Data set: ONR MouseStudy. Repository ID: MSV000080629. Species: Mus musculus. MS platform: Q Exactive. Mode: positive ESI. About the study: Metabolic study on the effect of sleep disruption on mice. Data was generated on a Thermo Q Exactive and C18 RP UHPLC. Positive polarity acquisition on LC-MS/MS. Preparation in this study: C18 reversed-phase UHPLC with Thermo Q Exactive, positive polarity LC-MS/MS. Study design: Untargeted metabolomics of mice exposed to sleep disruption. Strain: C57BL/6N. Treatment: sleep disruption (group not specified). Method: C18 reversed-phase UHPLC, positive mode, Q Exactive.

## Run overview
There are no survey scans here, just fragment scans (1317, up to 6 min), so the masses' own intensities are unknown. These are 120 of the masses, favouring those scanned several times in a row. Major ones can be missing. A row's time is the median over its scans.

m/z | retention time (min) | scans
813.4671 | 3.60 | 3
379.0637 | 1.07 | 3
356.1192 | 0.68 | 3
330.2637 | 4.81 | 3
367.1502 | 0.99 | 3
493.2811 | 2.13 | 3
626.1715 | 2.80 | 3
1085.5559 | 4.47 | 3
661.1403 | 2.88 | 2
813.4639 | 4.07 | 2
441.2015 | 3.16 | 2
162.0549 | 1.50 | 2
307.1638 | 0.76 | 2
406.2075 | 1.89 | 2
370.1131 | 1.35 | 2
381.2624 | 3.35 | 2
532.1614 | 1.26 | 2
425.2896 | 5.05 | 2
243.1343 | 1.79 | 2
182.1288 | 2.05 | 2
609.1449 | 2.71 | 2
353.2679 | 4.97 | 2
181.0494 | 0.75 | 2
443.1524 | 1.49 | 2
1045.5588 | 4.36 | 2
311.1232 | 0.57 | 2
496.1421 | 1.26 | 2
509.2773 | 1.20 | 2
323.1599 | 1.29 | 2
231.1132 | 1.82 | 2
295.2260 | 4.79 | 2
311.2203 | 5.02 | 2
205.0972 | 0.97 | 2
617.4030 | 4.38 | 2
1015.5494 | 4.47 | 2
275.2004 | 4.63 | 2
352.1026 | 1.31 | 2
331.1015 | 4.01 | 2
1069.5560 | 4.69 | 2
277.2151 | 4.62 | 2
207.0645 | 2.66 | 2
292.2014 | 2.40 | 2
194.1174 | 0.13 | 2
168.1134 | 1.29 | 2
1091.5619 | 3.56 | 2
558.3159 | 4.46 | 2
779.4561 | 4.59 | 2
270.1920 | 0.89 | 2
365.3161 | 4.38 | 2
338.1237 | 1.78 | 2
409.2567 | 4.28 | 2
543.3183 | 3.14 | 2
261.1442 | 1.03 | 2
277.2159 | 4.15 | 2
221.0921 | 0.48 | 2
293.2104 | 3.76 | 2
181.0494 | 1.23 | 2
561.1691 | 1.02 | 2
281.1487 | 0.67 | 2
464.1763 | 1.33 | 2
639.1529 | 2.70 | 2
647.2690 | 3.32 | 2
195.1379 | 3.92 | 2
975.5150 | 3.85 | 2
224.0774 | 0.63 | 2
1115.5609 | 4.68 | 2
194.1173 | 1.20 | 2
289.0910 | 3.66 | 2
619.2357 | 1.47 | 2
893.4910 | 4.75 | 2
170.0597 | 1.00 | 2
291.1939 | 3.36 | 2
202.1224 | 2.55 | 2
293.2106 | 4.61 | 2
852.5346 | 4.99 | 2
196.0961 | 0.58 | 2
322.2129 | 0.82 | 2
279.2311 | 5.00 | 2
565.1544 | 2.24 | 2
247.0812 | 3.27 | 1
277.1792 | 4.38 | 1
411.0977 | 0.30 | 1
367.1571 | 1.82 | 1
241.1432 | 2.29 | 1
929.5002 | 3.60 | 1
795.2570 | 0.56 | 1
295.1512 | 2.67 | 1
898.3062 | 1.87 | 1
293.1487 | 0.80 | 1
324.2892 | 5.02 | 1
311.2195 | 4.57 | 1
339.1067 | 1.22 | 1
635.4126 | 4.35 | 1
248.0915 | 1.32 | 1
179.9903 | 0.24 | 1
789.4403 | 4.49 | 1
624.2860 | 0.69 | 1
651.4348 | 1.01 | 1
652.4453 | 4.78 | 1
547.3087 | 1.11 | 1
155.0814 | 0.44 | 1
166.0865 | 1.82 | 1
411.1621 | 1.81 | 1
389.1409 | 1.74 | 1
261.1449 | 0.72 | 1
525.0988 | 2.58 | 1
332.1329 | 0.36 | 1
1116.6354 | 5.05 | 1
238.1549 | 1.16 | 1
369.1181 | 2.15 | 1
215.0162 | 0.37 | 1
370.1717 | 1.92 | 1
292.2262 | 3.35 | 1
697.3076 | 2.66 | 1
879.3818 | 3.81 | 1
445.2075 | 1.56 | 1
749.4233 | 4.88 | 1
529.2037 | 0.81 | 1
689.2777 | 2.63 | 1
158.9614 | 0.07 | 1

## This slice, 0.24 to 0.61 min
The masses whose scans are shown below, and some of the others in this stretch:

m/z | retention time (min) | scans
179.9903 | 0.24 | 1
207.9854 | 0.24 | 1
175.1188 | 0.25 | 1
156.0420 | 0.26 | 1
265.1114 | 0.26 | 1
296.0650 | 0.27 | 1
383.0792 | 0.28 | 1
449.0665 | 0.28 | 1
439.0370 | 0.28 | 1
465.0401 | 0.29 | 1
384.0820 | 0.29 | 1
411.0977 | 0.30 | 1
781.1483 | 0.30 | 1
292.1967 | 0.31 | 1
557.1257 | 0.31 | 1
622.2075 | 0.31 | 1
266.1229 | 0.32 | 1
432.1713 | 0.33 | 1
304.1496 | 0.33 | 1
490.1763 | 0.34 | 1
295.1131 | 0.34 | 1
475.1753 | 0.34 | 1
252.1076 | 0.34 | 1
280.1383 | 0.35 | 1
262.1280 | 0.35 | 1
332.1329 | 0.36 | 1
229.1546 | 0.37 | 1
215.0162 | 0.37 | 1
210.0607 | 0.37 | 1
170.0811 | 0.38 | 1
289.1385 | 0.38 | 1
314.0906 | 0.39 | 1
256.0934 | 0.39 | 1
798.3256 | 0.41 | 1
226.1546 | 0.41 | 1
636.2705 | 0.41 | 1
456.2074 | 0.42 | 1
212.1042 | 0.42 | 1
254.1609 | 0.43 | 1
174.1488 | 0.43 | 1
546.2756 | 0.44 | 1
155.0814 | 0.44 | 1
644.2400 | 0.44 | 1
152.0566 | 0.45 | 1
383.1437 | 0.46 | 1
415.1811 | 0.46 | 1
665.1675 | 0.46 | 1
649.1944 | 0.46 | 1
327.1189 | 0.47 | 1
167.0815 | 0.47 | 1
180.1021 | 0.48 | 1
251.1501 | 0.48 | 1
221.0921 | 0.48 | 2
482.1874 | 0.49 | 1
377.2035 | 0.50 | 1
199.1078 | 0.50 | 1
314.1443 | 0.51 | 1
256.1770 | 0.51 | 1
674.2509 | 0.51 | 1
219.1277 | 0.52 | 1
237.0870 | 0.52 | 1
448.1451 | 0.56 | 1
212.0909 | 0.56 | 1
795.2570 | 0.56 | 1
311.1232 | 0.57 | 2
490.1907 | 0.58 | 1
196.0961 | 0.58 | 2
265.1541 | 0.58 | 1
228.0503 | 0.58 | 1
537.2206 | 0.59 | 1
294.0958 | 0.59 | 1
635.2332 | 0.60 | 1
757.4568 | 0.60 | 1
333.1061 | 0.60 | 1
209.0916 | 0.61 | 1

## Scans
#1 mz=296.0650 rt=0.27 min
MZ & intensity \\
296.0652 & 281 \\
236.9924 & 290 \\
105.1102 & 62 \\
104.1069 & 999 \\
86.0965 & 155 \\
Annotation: [M+K]+ of C8H20NO6P: Glycero-3-phosphocholine, C[N+](C)(C)CCOP(=O)([O-])OCC(O)CO. (p = 0.95).
Candidates for C8H20NO6P [M+K]+, with the chance of each: 0.95 Glycero-3-phosphocholine, C[N+](C)(C)CCOP(=O)([O-])OCC(O)CO; 0.05 other
Peak formulas, by exact mass: 296.0652 C8H20KNO6P+ (precursor); 236.9924 C5H11KO6P+ from *CCOP(=O)([O-])OCC(O)CO; 104.1069 C5H14NO+ choline; 86.0965 C5H12N+

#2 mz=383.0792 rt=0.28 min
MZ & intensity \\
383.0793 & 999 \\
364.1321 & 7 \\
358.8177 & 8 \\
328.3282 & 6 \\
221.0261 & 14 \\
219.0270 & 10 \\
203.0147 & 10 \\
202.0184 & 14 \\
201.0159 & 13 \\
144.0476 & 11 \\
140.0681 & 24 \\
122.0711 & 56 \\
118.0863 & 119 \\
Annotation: Precursor loses C6H10O5 to 221.0261. Fragments with one fitting formula: 118.0863 C5H12NO2+.

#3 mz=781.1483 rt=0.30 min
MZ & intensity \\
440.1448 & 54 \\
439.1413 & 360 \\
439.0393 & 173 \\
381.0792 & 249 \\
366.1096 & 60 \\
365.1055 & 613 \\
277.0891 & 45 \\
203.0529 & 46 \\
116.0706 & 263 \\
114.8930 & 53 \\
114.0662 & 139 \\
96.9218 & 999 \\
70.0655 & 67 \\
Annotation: Fragments with one fitting formula: 116.0706 C5H10NO2+, 70.0655 C4H8N+.

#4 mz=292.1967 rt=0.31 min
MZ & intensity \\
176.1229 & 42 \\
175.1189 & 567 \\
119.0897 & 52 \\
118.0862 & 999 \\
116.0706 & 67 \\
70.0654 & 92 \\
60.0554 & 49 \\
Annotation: Fragments with one fitting formula: 70.0654 C4H8N+.

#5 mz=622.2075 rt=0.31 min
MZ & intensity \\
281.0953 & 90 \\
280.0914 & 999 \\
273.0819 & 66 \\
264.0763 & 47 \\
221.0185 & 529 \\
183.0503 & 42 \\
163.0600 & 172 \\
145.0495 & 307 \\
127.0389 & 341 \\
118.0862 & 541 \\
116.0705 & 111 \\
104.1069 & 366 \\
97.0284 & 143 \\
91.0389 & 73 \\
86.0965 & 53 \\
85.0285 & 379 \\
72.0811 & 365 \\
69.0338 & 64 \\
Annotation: Fragments with one fitting formula: 118.0862 C5H12NO2+, 116.0705 C5H10NO2+, 104.1069 C5H14NO+, 91.0389 C3H7O3+, 86.0965 C5H12N+, 85.0285 C4H5O2+, 72.0811 C4H10N+, 69.0338 C4H5O+. Commonly read as 104.1069 (choline), though other structures fit.

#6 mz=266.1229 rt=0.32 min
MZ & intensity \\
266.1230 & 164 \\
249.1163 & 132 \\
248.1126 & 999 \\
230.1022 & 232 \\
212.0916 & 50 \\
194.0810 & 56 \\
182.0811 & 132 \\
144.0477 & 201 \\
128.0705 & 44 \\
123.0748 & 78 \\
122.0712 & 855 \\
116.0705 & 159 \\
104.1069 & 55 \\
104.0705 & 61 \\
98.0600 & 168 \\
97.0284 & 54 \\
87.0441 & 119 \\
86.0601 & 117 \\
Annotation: Tentatively 1-[(3-carboxypropyl)amino]-1-deoxy-fructofuranose, O=C(O)CCCNCC1(O)OC(CO)C(O)C1O or a related isomer (C10H19NO7, [M+H]+). (p = 0.51).
Candidates for C10H19NO7 [M+H]+, with the chance of each: 0.37 1-[(3-carboxypropyl)amino]-1-deoxy-fructofuranose, O=C(O)CCCNCC1(O)OC(CO)C(O)C1O; 0.03 O=C(O)CCCNCC1(O)OCC(O)C(O)C1O; 0.60 other
Peak formulas, by exact mass: 266.1230 C10H20NO7+ (precursor); 248.1126 C10H18NO6+ loss of H2O; 230.1022 C10H16NO5+ loss of 2 H2O; 212.0916 C10H14NO4+ loss of 3 H2O; 194.0810 C10H12NO3+; 182.0811 C9H12NO3+; 128.0705 C6H10NO2+; 116.0705 C5H10NO2+; 104.1069 C5H14NO+; 104.0705 C4H10NO2+; 98.0600 C5H8NO+; 97.0284 C5H5O2+; 87.0441 C4H7O2+; 86.0601 C4H8NO+

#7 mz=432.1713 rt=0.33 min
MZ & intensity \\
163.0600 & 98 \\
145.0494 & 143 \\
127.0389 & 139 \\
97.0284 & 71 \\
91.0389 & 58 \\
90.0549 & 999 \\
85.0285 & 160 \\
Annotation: Ion formula probably C15H30NO13+. (p = 0.58).
Peak formulas, by exact mass: 163.0600 C6H11O5+; 145.0494 C6H9O4+; 127.0389 C6H7O3+; 97.0284 C5H5O2+; 91.0389 C3H7O3+; 85.0285 C4H5O2+

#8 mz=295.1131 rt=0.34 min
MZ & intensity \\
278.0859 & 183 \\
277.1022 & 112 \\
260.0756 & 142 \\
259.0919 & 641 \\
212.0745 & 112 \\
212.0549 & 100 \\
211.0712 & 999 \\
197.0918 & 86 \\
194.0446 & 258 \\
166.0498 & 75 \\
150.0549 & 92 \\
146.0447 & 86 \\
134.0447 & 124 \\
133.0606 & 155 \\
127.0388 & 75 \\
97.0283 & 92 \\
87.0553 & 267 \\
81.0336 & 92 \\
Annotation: Likely formula C10H18N2O8 ([M+H]+, ion C10H19N2O8+). (p = 0.96).
Candidates for C10H18N2O8 [M+H]+, with the chance of each: 0.31 Fructose-asparagine, NC(=O)CC(NCC(=O)C(O)C(O)C(O)CO)C(=O)O; 0.04 NC(=O)CC(NCC1(O)OCC(O)C(O)C1O)C(=O)O; 0.04 NC(=O)CC(NC(C=O)C(O)C(O)C(O)CO)C(=O)O (in silico); 0.61 other
Peak formulas, by exact mass: 278.0859 C10H16NO8+ loss of NH3; 277.1022 C10H17N2O7+ loss of H2O; 260.0756 C10H14NO7+ loss of H2O + NH3; 259.0919 C10H15N2O6+ loss of 2 H2O; 212.0549 C9H10NO5+; 211.0712 C9H11N2O4+; 197.0918 C9H13N2O3+; 194.0446 C9H8NO4+; 166.0498 C8H8NO3+; 150.0549 C8H8NO2+; 146.0447 C5H8NO4+; 134.0447 C4H8NO4+; 133.0606 C4H9N2O3+; 127.0388 C6H7O3+; 97.0283 C5H5O2+; 87.0553 C3H7N2O+; 81.0336 C5H5O+

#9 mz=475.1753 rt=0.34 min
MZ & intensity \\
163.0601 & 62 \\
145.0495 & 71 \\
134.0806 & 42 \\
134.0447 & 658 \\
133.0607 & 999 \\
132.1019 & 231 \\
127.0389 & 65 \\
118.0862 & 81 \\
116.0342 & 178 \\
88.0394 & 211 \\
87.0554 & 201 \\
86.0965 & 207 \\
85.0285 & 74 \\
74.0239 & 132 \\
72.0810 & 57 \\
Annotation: Fragments with one fitting formula: 118.0862 C5H12NO2+, 116.0342 C4H6NO3+, 88.0394 C3H6NO2+, 87.0554 C3H7N2O+, 86.0965 C5H12N+, 85.0285 C4H5O2+, 74.0239 C2H4NO2+, 72.0810 C4H10N+. Commonly read as 86.0965 (leucine or isoleucine immonium), though other structures fit.

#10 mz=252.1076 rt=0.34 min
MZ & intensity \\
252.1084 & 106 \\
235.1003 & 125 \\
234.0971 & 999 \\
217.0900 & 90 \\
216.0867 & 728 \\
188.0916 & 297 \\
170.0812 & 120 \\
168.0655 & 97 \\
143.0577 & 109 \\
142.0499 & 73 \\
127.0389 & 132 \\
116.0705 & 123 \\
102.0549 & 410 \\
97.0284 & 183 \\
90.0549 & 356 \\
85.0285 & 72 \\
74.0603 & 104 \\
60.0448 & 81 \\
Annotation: Likely formula C9H17NO7 ([M+H]+, ion C9H18NO7+). (p = 0.97).
Candidates for C9H17NO7 [M+H]+, with the chance of each: 0.17 N-(1-Deoxy-1-fructosyl)alanine, CC(NCC1(O)OC(CO)C(O)C1O)C(=O)O; 0.11 N-(1-deoxy-fructopyranos-1-yl)-alanine betaine, CC(NCC1(O)OCC(O)C(O)C1O)C(=O)O; 0.06 CC(NCC(=O)C(O)C(O)C(O)CO)C(=O)O; 0.04 CC(NC(C=O)C(O)C(O)C(O)CO)C(=O)O; 0.04 CC(NC1(CO)OCC(O)C(O)C1O)C(=O)O; 0.58 other
Peak formulas, by exact mass: 252.1084 C9H18NO7+ (precursor); 234.0971 C9H16NO6+ loss of H2O; 216.0867 C9H14NO5+ loss of 2 H2O; 188.0916 C8H14NO4+ loss of CH2O2 + H2O; 170.0812 C8H12NO3+; 168.0655 C8H10NO3+; 142.0499 C6H8NO3+; 127.0389 C6H7O3+; 116.0705 C5H10NO2+; 102.0549 C4H8NO2+; 97.0284 C5H5O2+; 90.0549 C3H8NO2+; 85.0285 C4H5O2+; 74.0603 C3H8NO+; 60.0448 C2H6NO+

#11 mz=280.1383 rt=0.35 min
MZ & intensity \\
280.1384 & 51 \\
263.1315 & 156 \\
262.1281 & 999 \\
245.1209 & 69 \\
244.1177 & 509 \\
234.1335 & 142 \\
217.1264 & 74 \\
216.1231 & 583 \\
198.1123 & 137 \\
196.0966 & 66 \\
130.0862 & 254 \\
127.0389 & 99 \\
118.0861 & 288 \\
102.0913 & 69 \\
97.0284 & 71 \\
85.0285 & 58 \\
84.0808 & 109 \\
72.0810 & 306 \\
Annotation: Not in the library, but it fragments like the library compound (CC(C)(C)C(N)C(=O)OCC(=O)C(O)C(O)C(O)CO) offset by -14.0157 = -CH2. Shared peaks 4, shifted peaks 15. Likely C11H21NO7, observed as [M+H]+. Treat the relationship as a lead only.
Peak formulas, by exact mass: 280.1384 C11H22NO7+ (precursor); 262.1281 C11H20NO6+ loss of H2O; 244.1177 C11H18NO5+ loss of 2 H2O; 234.1335 C10H20NO5+ loss of CH2O2; 216.1231 C10H18NO4+ loss of CH2O2 + H2O; 198.1123 C10H16NO3+; 196.0966 C10H14NO3+; 130.0862 C6H12NO2+; 118.0861 C5H12NO2+; 102.0913 C5H12NO+; 97.0284 C5H5O2+; 85.0285 C4H5O2+; 84.0808 C5H10N+; 72.0810 C4H10N+

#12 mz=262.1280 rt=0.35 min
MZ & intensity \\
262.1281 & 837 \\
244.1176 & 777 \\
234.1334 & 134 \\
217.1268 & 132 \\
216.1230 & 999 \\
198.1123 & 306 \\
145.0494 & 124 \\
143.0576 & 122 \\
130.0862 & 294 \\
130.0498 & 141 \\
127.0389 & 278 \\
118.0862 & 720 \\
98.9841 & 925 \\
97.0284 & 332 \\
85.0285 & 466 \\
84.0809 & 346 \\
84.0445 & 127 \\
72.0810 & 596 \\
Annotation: Elutes with scan 11, and the two masses fit one molecule, C11H21NO7, as [M+H]+ there and [M+H-H2O]+ here. That would make the ion C11H20NO6+.
Candidates for C11H21NO7 [M+H-H2O]+, with the chance of each: 0.15 N-(1-Deoxy-1-fructosyl)valine, CC(C)C(NCC1(O)OC(CO)C(O)C1O)C(=O)O; 0.10 CC(C)C(NCC(=O)C(O)C(O)C(O)CO)C(=O)O; 0.04 N-(1-deoxy-fructopyranos-1-yl)-valine betaine, CC(C)C(NCC1(O)OCC(O)C(O)C1O)C(=O)O; 0.71 other
Peak formulas, by exact mass: 262.1281 C11H20NO6+ (precursor); 244.1176 C11H18NO5+ loss of H2O; 234.1334 C10H20NO5+ loss of CO; 216.1230 C10H18NO4+ loss of CH2O2; 198.1123 C10H16NO3+ loss of CH2O2 + H2O; 145.0494 C6H9O4+; 130.0862 C6H12NO2+; 130.0498 C5H8NO3+; 127.0389 C6H7O3+; 118.0862 C5H12NO2+; 97.0284 C5H5O2+; 85.0285 C4H5O2+; 84.0809 C5H10N+; 84.0445 C4H6NO+; 72.0810 C4H10N+

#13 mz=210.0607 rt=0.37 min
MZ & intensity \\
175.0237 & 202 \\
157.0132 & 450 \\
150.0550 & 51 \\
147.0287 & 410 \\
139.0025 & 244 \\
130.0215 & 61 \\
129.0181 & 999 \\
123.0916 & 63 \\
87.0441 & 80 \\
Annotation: Citric acid, C6H8O7, [M+NH4]+, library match (level 2). SMILES O=C(O)CC(O)(CC(=O)O)C(=O)O.
Peak formulas, by exact mass: 175.0237 C6H7O6+ loss of H2O + NH3; 157.0132 C6H5O5+ loss of 2 H2O + NH3; 147.0287 C5H7O5+ loss of CH5NO2; 129.0181 C5H5O4+

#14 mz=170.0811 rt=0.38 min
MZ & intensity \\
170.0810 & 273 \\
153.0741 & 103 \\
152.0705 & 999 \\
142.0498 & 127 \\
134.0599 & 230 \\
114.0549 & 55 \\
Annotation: The ion is C8H12NO3+. (p = 1.00).
Peak formulas, by exact mass: 170.0810 C8H12NO3+ (precursor); 152.0705 C8H10NO2+ loss of H2O; 142.0498 C6H8NO3+ loss of C2H4; 134.0599 C8H8NO+ loss of 2 H2O; 114.0549 C5H8NO2+ loss of C3H4O

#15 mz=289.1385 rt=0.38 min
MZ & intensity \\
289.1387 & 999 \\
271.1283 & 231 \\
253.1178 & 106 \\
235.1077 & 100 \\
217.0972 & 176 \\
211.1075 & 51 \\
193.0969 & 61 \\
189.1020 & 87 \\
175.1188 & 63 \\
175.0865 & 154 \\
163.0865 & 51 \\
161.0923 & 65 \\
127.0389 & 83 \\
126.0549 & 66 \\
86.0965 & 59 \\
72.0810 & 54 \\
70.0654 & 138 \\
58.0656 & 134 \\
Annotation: Likely formula C12H20N2O6 ([M+H]+, ion C12H21N2O6+). (p = 0.94). Class: Diazines.
Candidates for C12H20N2O6 [M+H]+, with the chance of each: 0.06 1-[5-(3,4-dihydroxybutyl)pyrazin-2-yl]butane-1,2,3,4-tetrol, OCC(O)CCc1cnc(C(O)C(O)C(O)CO)cn1; 0.05 4-[6-(2,3,4-trihydroxybutyl)pyrazin-2-yl]butane-1,2,3-triol, OCC(O)C(O)Cc1cncc(CC(O)C(O)CO)n1; 0.03 4-[5-(2,3,4-trihydroxybutyl)pyrazin-2-yl]butane-1,2,3-triol, OCC(O)C(O)Cc1cnc(CC(O)C(O)CO)cn1 (in silico); 0.86 other
Peak formulas, by exact mass: 289.1387 C12H21N2O6+ (precursor); 271.1283 C12H19N2O5+ loss of H2O; 253.1178 C12H17N2O4+ loss of 2 H2O; 235.1077 C12H15N2O3+ loss of 3 H2O; 217.0972 C12H13N2O2+; 211.1075 C10H15N2O3+ loss of C2H6O3; 193.0969 C10H13N2O2+; 189.1020 C11H13N2O+; 175.0865 C10H11N2O+; 163.0865 C9H11N2O+; 161.0923 C6H13N2O3+; 127.0389 C6H7O3+; 126.0549 C6H8NO2+; 86.0965 C5H12N+; 72.0810 C4H10N+; 70.0654 C4H8N+; 58.0656 C3H8N+

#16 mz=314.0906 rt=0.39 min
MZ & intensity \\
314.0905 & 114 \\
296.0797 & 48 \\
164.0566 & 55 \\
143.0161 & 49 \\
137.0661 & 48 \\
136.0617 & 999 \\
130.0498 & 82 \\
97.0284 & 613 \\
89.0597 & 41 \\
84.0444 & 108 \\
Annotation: [M+H]+ of C11H15N5O4S, probably 5'-Deoxy-5'-(methylsulfinyl)adenosine, C[S+]([O-])CC1OC(n2cnc3c(N)ncnc32)C(O)C1O. (p = 0.70). Class: 5'-deoxyribonucleosides.
Candidates for C11H15N5O4S [M+H]+, with the chance of each: 0.70 5'-Deoxy-5'-(methylsulfinyl)adenosine, C[S+]([O-])CC1OC(n2cnc3c(N)ncnc32)C(O)C1O; 0.30 other
Peak formulas, by exact mass: 314.0905 C11H16N5O4S+ (precursor); 296.0797 C11H14N5O3S+ loss of H2O; 164.0566 C6H6N5O+; 143.0161 C6H7O2S+; 136.0617 C5H6N5+ protonated adenine; 130.0498 C5H8NO3+; 97.0284 C5H5O2+; 89.0597 C4H9O2+; 84.0444 C4H6NO+

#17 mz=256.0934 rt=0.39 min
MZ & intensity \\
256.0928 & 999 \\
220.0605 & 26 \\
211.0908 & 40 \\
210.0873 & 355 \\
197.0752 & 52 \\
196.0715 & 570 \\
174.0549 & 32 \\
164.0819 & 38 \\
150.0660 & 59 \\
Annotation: Likely formula C10H13N3O5 ([M+H]+, ion C10H14N3O5+). (p = 0.96).
Peak formulas, by exact mass: 256.0928 C10H14N3O5+ (precursor); 210.0873 C9H12N3O3+ loss of CH2O2; 196.0715 C8H10N3O3+ loss of C2H4O2; 164.0819 C8H10N3O+ loss of C2H4O4; 150.0660 C7H8N3O+

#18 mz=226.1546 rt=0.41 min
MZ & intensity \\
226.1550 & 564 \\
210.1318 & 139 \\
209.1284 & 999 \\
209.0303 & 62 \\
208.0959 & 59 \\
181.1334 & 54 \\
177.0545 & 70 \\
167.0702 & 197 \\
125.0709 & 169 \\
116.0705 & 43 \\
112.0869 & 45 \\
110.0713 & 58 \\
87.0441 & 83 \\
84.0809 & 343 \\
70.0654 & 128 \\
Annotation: Likely formula C11H19N3O2 ([M+H]+, ion C11H20N3O2+). (p = 0.91).
Candidates for C11H19N3O2 [M+H]+, with the chance of each: 0.40 NCCCCC1NC(=O)C2CCCN2C1=O; 0.60 other
Peak formulas, by exact mass: 226.1550 C11H20N3O2+ (precursor); 209.1284 C11H17N2O2+ loss of NH3; 181.1334 C10H17N2O+ loss of CH3NO; 125.0709 C6H9N2O+; 116.0705 C5H10NO2+; 112.0869 C5H10N3+; 110.0713 C5H8N3+; 87.0441 C4H7O2+; 84.0809 C5H10N+; 70.0654 C4H8N+

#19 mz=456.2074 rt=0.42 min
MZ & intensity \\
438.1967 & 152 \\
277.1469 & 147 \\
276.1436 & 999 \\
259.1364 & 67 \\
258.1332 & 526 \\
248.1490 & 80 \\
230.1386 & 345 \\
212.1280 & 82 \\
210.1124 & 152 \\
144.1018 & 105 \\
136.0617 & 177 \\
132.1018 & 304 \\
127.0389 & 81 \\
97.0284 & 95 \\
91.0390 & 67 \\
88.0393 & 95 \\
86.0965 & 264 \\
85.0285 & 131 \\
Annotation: Likely formula C18H33NO12 ([M+H]+, ion C18H34NO12+). (p = 0.97).
Candidates for C18H33NO12 [M+H]+, with the chance of each: 0.23 CC(C)CC(NCC1(O)OCC(O)C(OC2OC(CO)C(O)C(O)C2O)C1O)C(=O)O; 0.13 CC(C)CC(NCC1(O)OC(CO)C(OC2OC(CO)C(O)C(O)C2O)C1O)C(=O)O; 0.64 other
Peak formulas, by exact mass: 438.1967 C18H32NO11+ loss of H2O; 276.1436 C12H22NO6+; 258.1332 C12H20NO5+; 248.1490 C11H22NO5+; 230.1386 C11H20NO4+; 212.1280 C11H18NO3+; 210.1124 C11H16NO3+; 144.1018 C7H14NO2+; 132.1018 C6H14NO2+; 127.0389 C6H7O3+; 97.0284 C5H5O2+; 91.0390 C3H7O3+; 88.0393 C3H6NO2+; 86.0965 C5H12N+; 85.0285 C4H5O2+

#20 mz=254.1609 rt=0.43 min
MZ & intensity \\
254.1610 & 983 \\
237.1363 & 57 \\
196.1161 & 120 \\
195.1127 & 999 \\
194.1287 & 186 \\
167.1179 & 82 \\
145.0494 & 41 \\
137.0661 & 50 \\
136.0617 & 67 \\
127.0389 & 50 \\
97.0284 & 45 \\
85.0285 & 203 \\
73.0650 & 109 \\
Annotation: Likely formula C11H19N5O2 ([M+H]+, ion C11H20N5O2+). (p = 0.98).
Candidates for C11H19N5O2 [M+H]+, with the chance of each: 0.47 Verpacamide A, NC(N)=NCCCC1NC(=O)C2CCCN2C1=O; 0.53 other
Peak formulas, by exact mass: 254.1610 C11H20N5O2+ (precursor); 195.1127 C10H15N2O2+ loss of CH5N3; 194.1287 C10H16N3O+ loss of CH4N2O; 167.1179 C9H15N2O+ loss of C2H5N3O; 136.0617 C5H6N5+; 97.0284 C5H5O2+; 85.0285 C4H5O2+; 73.0650 C4H9O+

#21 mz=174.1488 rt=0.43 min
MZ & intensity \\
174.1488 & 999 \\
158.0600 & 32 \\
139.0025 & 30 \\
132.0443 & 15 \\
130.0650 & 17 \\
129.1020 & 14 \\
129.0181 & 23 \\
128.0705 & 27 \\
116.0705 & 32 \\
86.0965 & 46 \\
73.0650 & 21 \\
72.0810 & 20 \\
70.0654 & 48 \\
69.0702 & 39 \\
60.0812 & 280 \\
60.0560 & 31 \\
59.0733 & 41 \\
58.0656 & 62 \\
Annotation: The ion is C9H20NO2+. (p = 0.99).
Peak formulas, by exact mass: 174.1488 C9H20NO2+ (precursor); 116.0705 C5H10NO2+ loss of C4H10; 86.0965 C5H12N+ loss of C4H8O2; 73.0650 C4H9O+; 72.0810 C4H10N+; 70.0654 C4H8N+; 69.0702 C5H9+; 60.0812 C3H10N+; 58.0656 C3H8N+

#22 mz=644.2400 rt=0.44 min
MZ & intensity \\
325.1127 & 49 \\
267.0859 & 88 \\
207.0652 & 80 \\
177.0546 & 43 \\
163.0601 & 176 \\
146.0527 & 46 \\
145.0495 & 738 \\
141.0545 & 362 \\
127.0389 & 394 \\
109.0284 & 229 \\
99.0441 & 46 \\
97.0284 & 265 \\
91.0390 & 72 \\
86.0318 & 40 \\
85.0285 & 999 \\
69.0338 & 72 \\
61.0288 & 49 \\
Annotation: Likely formula C25H38O18 ([M+NH4]+, ion C25H42NO18+). (p = 0.99).
Candidates for C25H38O18 [M+NH4]+, with the chance of each: 0.07 COc1cc(O)ccc1OC1OC(COC2OC(COC3OC(CO)C(O)C(O)C3O)C(O)C(O)C2O)C(O)C(O)C1O; 0.07 COc1cc(OC2OC(COC3OC(COC4OC(CO)C(O)C(O)C4O)C(O)C(O)C3O)C(O)C(O)C2O)ccc1O; 0.06 COc1ccc(OC2OC(COC3OC(COC4OC(CO)C(O)C(O)C4O)C(O)C(O)C3O)C(O)C(O)C2O)cc1O; 0.80 other
Peak formulas, by exact mass: 325.1127 C12H21O10+; 267.0859 C13H15O6+; 207.0652 C11H11O4+; 177.0546 C10H9O3+; 163.0601 C6H11O5+; 145.0495 C6H9O4+; 141.0545 C7H9O3+; 127.0389 C6H7O3+; 109.0284 C6H5O2+; 99.0441 C5H7O2+; 97.0284 C5H5O2+; 91.0390 C3H7O3+; 85.0285 C4H5O2+; 69.0338 C4H5O+; 61.0288 C2H5O2+

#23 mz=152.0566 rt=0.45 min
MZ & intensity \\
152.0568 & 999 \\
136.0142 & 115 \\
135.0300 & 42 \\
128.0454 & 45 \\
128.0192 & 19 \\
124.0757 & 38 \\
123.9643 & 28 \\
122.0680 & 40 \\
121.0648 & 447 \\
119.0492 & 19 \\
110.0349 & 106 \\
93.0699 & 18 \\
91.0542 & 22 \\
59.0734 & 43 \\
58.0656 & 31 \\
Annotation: The ion is C5H6N5O+.

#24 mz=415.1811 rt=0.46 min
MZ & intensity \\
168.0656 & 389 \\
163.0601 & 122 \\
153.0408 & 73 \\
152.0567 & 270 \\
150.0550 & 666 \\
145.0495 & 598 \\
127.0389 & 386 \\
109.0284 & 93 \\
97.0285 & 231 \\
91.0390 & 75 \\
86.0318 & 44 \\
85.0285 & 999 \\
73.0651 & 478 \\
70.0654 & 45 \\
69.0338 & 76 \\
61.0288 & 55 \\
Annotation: Likely formula C16H30O12 ([M+H]+, ion C16H31O12+). (p = 0.99).
Candidates for C16H30O12 [M+H]+, with the chance of each: 0.10 OCCCCOC1OC(COC2OC(CO)C(O)C(O)C2O)C(O)C(O)C1O; 0.06 OCC1OC(OCCCCOC2OC(CO)C(O)C(O)C2O)C(O)C(O)C1O; 0.84 other
Peak formulas, by exact mass: 163.0601 C6H11O5+; 145.0495 C6H9O4+; 127.0389 C6H7O3+; 109.0284 C6H5O2+; 97.0285 C5H5O2+; 91.0390 C3H7O3+; 85.0285 C4H5O2+; 73.0651 C4H9O+; 69.0338 C4H5O+; 61.0288 C2H5O2+

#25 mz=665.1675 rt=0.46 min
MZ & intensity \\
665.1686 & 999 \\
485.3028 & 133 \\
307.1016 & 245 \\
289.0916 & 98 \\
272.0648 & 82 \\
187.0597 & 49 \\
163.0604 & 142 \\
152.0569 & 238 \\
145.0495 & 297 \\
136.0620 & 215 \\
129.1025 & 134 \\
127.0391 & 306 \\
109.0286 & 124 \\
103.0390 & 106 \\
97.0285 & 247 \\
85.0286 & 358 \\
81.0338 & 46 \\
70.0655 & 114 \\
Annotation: Elutes with scan 22, and the two masses fit one molecule, C25H38O18, as [M+NH4]+ there and [M+K]+ here. Without that clue: Fragments with one fitting formula: 129.1025 C6H13N2O+, 103.0390 C4H7O3+, 85.0286 C4H5O2+, 81.0338 C5H5O+, 70.0655 C4H8N+. Commonly read as 70.0655 (proline immonium), though other structures fit.

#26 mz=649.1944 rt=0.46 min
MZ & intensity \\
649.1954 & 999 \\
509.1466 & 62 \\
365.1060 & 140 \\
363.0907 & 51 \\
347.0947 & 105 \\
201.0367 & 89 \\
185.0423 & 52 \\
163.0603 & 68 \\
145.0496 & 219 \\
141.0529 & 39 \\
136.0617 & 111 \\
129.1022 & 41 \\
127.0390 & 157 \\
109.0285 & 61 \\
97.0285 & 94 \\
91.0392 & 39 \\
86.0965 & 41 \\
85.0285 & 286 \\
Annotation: Appears at about the same time as scan 22, and the two masses fit one molecule, C25H38O18, as [M+NH4]+ there and [M+Na]+ here. From this scan alone: Fragments with one fitting formula: 91.0392 C3H7O3+, 86.0965 C5H12N+, 85.0285 C4H5O2+.

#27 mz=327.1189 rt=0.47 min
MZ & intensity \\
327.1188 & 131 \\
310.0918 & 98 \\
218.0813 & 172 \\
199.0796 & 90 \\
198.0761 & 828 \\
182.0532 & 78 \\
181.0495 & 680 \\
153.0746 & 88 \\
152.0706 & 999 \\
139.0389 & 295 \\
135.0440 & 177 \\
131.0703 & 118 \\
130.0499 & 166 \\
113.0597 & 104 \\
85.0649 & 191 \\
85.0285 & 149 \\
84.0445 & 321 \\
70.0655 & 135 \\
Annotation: Tentatively NC(CCC(=O)NC(Cc1ccc(O)c(O)c1)C(=O)O)C(=O)O (C14H18N2O7, [M+H]+). (p = 0.69).
Candidates for C14H18N2O7 [M+H]+, with the chance of each: 0.69 NC(CCC(=O)NC(Cc1ccc(O)c(O)c1)C(=O)O)C(=O)O; 0.31 other
Peak formulas, by exact mass: 327.1188 C14H19N2O7+ (precursor); 310.0918 C14H16NO7+ loss of NH3; 218.0813 C12H12NO3+; 198.0761 C9H12NO4+; 181.0495 C9H9O4+; 152.0706 C8H10NO2+; 139.0389 C7H7O3+; 135.0440 C8H7O2+; 131.0703 C6H11O3+; 130.0499 C5H8NO3+; 113.0597 C6H9O2+; 85.0649 C5H9O+; 85.0285 C4H5O2+; 84.0445 C4H6NO+; 70.0655 C4H8N+

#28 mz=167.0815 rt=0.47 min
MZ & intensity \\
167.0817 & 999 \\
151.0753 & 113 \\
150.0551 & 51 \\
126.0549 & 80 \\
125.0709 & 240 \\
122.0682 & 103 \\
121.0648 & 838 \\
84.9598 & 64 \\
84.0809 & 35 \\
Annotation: Likely formula C8H10N2O2 ([M+H]+, ion C8H11N2O2+).

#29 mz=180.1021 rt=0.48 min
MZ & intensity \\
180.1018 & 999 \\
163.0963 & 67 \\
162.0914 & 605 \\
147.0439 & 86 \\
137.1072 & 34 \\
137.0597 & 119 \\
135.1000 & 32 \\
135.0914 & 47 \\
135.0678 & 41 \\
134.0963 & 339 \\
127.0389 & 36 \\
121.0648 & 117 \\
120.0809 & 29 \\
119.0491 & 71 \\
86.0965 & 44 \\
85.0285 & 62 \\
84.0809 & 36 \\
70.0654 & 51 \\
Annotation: Likely formula C10H13NO2 ([M+H]+, ion C10H14NO2+). (p = 0.86).
Candidates for C10H13NO2 [M+H]+, with the chance of each: 0.13 N-Methylnorsalsolinol, CN1CCc2cc(O)c(O)cc2C1; 0.03 fusaric acid, CCCCc1ccc(C(=O)O)nc1; 0.84 other
Peak formulas, by exact mass: 180.1018 C10H14NO2+ (precursor); 162.0914 C10H12NO+ loss of H2O; 137.0597 C8H9O2+ loss of C2H5N; 134.0963 C9H12N+ loss of CH2O2; 121.0648 C8H9O+ loss of C2H5NO; 120.0809 C8H10N+ loss of C2H4O2; 119.0491 C8H7O+ loss of C2H7NO; 85.0285 C4H5O2+ loss of C6H9N; 84.0809 C5H10N+ loss of C5H4O2; 70.0654 C4H8N+

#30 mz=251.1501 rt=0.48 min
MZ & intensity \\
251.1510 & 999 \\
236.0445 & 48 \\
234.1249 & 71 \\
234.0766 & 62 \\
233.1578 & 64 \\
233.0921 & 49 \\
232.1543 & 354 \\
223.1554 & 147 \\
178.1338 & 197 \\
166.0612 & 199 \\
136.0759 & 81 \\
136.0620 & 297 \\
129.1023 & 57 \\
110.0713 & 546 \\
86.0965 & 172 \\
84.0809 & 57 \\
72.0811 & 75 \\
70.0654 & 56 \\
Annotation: The ion is C12H19N4O2+. (p = 0.91).
Peak formulas, by exact mass: 251.1510 C12H19N4O2+ (precursor); 234.1249 C12H16N3O2+ loss of NH3; 223.1554 C11H19N4O+ loss of CO; 178.1338 C10H16N3+ loss of C2H3NO2; 166.0612 C7H8N3O2+ loss of C5H11N; 136.0759 C8H10NO+; 129.1023 C6H13N2O+; 110.0713 C5H8N3+; 86.0965 C5H12N+; 84.0809 C5H10N+; 72.0811 C4H10N+; 70.0654 C4H8N+

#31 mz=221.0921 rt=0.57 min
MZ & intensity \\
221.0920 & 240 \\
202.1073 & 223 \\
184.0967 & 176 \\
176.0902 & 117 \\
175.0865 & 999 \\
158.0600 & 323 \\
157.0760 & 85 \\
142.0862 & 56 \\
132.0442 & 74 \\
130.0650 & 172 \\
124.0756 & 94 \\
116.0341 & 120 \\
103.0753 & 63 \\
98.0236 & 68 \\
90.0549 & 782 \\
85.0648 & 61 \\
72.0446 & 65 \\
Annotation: Tentatively Oxindolylalanine, NC(CC1C(=O)Nc2ccccc21)C(=O)O (C11H12N2O3, [M+H]+). (p = 0.56).
Candidates for C11H12N2O3 [M+H]+, with the chance of each: 0.56 Oxindolylalanine, NC(CC1C(=O)Nc2ccccc21)C(=O)O; 0.04 2-(3-amino-2-oxo-3,4-dihydro-1H-quinolin-4-yl)acetic acid, NC1C(=O)Nc2ccccc2C1CC(=O)O; 0.04 2-amino-3-(3-hydroxyindol-3-yl)propanoic acid, NC(CC1(O)C=Nc2ccccc21)C(=O)O; 0.04 O=C(O)C1CC2(O)c3ccccc3NC2N1; 0.32 other
Peak formulas, by exact mass: 221.0920 C11H13N2O3+ (precursor); 175.0865 C10H11N2O+ loss of CH2O2; 158.0600 C10H8NO+ loss of CH5NO2; 157.0760 C10H9N2+ loss of CH2O2 + H2O; 132.0442 C8H6NO+ loss of C3H7NO2; 130.0650 C9H8N+ loss of C2H5NO3; 124.0756 C7H10NO+ loss of C4H3NO2; 116.0341 C4H6NO3+; 98.0236 C4H4NO2+; 90.0549 C3H8NO2+; 85.0648 C5H9O+; 72.0446 C3H6NO+

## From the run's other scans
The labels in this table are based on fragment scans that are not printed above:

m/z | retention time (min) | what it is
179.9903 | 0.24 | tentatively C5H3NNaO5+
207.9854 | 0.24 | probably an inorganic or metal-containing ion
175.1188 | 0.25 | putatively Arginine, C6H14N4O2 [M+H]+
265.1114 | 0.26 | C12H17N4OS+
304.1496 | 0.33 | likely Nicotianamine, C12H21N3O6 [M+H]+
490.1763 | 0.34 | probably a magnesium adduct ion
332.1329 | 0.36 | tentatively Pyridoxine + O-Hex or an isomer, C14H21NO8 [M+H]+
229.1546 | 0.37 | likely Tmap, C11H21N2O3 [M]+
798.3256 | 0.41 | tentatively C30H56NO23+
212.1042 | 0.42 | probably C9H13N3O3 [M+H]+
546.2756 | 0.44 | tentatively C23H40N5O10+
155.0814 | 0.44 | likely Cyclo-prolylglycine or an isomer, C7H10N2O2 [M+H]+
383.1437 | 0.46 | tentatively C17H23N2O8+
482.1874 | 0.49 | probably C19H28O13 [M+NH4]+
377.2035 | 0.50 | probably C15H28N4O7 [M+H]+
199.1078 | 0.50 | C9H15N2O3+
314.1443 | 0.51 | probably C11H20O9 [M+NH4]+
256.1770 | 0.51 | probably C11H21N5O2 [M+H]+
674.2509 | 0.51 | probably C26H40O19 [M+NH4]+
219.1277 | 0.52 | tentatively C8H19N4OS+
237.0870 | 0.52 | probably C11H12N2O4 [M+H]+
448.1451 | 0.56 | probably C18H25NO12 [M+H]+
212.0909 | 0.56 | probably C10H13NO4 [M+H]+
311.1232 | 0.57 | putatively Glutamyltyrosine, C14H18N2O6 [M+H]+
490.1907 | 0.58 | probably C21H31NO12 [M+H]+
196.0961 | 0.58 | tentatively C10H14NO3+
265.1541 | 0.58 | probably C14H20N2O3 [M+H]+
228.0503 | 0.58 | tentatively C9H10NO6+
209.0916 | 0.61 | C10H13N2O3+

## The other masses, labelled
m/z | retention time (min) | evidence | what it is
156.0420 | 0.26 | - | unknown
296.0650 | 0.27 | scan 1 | Glycero-3-phosphocholine, C8H20NO6P [M+K]+
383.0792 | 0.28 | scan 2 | unknown
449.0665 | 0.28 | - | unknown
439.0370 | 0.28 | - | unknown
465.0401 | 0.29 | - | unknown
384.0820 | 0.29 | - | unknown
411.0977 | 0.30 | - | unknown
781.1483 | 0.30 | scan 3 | unknown
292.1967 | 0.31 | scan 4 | unknown
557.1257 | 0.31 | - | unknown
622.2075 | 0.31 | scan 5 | unknown
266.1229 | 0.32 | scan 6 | tentatively 1-[(3-carboxypropyl)amino]-1-deoxy-fructofuranose or an isomer, C10H19NO7 [M+H]+
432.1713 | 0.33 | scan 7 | tentatively C15H30NO13+
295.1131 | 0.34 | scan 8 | probably C10H18N2O8 [M+H]+
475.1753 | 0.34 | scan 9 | unknown
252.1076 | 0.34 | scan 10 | probably C9H17NO7 [M+H]+
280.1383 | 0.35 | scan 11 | probably C11H21NO7 [M+H]+
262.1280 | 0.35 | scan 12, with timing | probably [M+H-H2O]+ of the molecule that gives 280.1383 (C11H21NO7)
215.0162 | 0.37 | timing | probably [M+Na]+ of the molecule that gives 210.0607 (putatively Citric acid)
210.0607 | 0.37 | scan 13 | putatively Citric acid, C6H8O7 [M+NH4]+
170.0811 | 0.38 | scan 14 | C8H12NO3+
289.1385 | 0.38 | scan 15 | probably C12H20N2O6 [M+H]+
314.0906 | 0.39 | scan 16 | likely 5'-Deoxy-5'-(methylsulfinyl)adenosine, C11H15N5O4S [M+H]+
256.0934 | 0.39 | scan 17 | probably C10H13N3O5 [M+H]+
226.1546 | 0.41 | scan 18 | probably C11H19N3O2 [M+H]+
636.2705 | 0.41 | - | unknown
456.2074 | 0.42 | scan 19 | probably C18H33NO12 [M+H]+
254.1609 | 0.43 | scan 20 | probably C11H19N5O2 [M+H]+
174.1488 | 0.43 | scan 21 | C9H20NO2+
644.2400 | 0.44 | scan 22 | probably C25H38O18 [M+NH4]+
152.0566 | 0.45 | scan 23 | probably C5H6N5O+
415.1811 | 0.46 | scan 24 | probably C16H30O12 [M+H]+
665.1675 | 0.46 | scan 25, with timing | probably [M+K]+ of the molecule that gives 644.2400 (C25H38O18)
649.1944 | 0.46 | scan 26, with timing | probably [M+Na]+ of the molecule that gives 644.2400 (C25H38O18)
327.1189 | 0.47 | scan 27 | tentatively NC(CCC(=O)NC(Cc1ccc(O)c(O)c1)C(=O)O)C(=O)O, C14H18N2O7 [M+H]+
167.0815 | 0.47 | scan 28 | probably C8H10N2O2 [M+H]+
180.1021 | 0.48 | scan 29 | probably C10H13NO2 [M+H]+
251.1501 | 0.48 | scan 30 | C12H19N4O2+
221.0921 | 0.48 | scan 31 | tentatively Oxindolylalanine, C11H12N2O3 [M+H]+
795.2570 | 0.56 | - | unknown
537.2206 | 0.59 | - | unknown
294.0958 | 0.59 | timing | probably [M+H-NH3]+ of the molecule that gives 311.1232 (putatively Glutamyltyrosine)
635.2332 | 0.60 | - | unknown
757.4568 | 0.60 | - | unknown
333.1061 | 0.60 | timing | probably [M+Na]+ of the molecule that gives 311.1232 (putatively Glutamyltyrosine)

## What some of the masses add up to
- At 0.35 min, 2 masses probably come from one molecule, C11H21NO7: 280.1383 [M+H]+ and 262.1280 [M+H-H2O]+.
- At 0.37 min, 2 masses probably come from one molecule, putatively Citric acid (C6H8O7): 210.0607 [M+NH4]+ and 215.0162 [M+Na]+.
- At 0.44 min, 3 masses probably come from one molecule, C25H38O18: 644.2400 [M+NH4]+, 649.1944 [M+Na]+ and 665.1675 [M+K]+.
- At 0.57 min, 3 masses probably come from one molecule, putatively Glutamyltyrosine (C14H18N2O6): 311.1232 [M+H]+, 333.1061 [M+Na]+ and 294.0958 [M+H-NH3]+.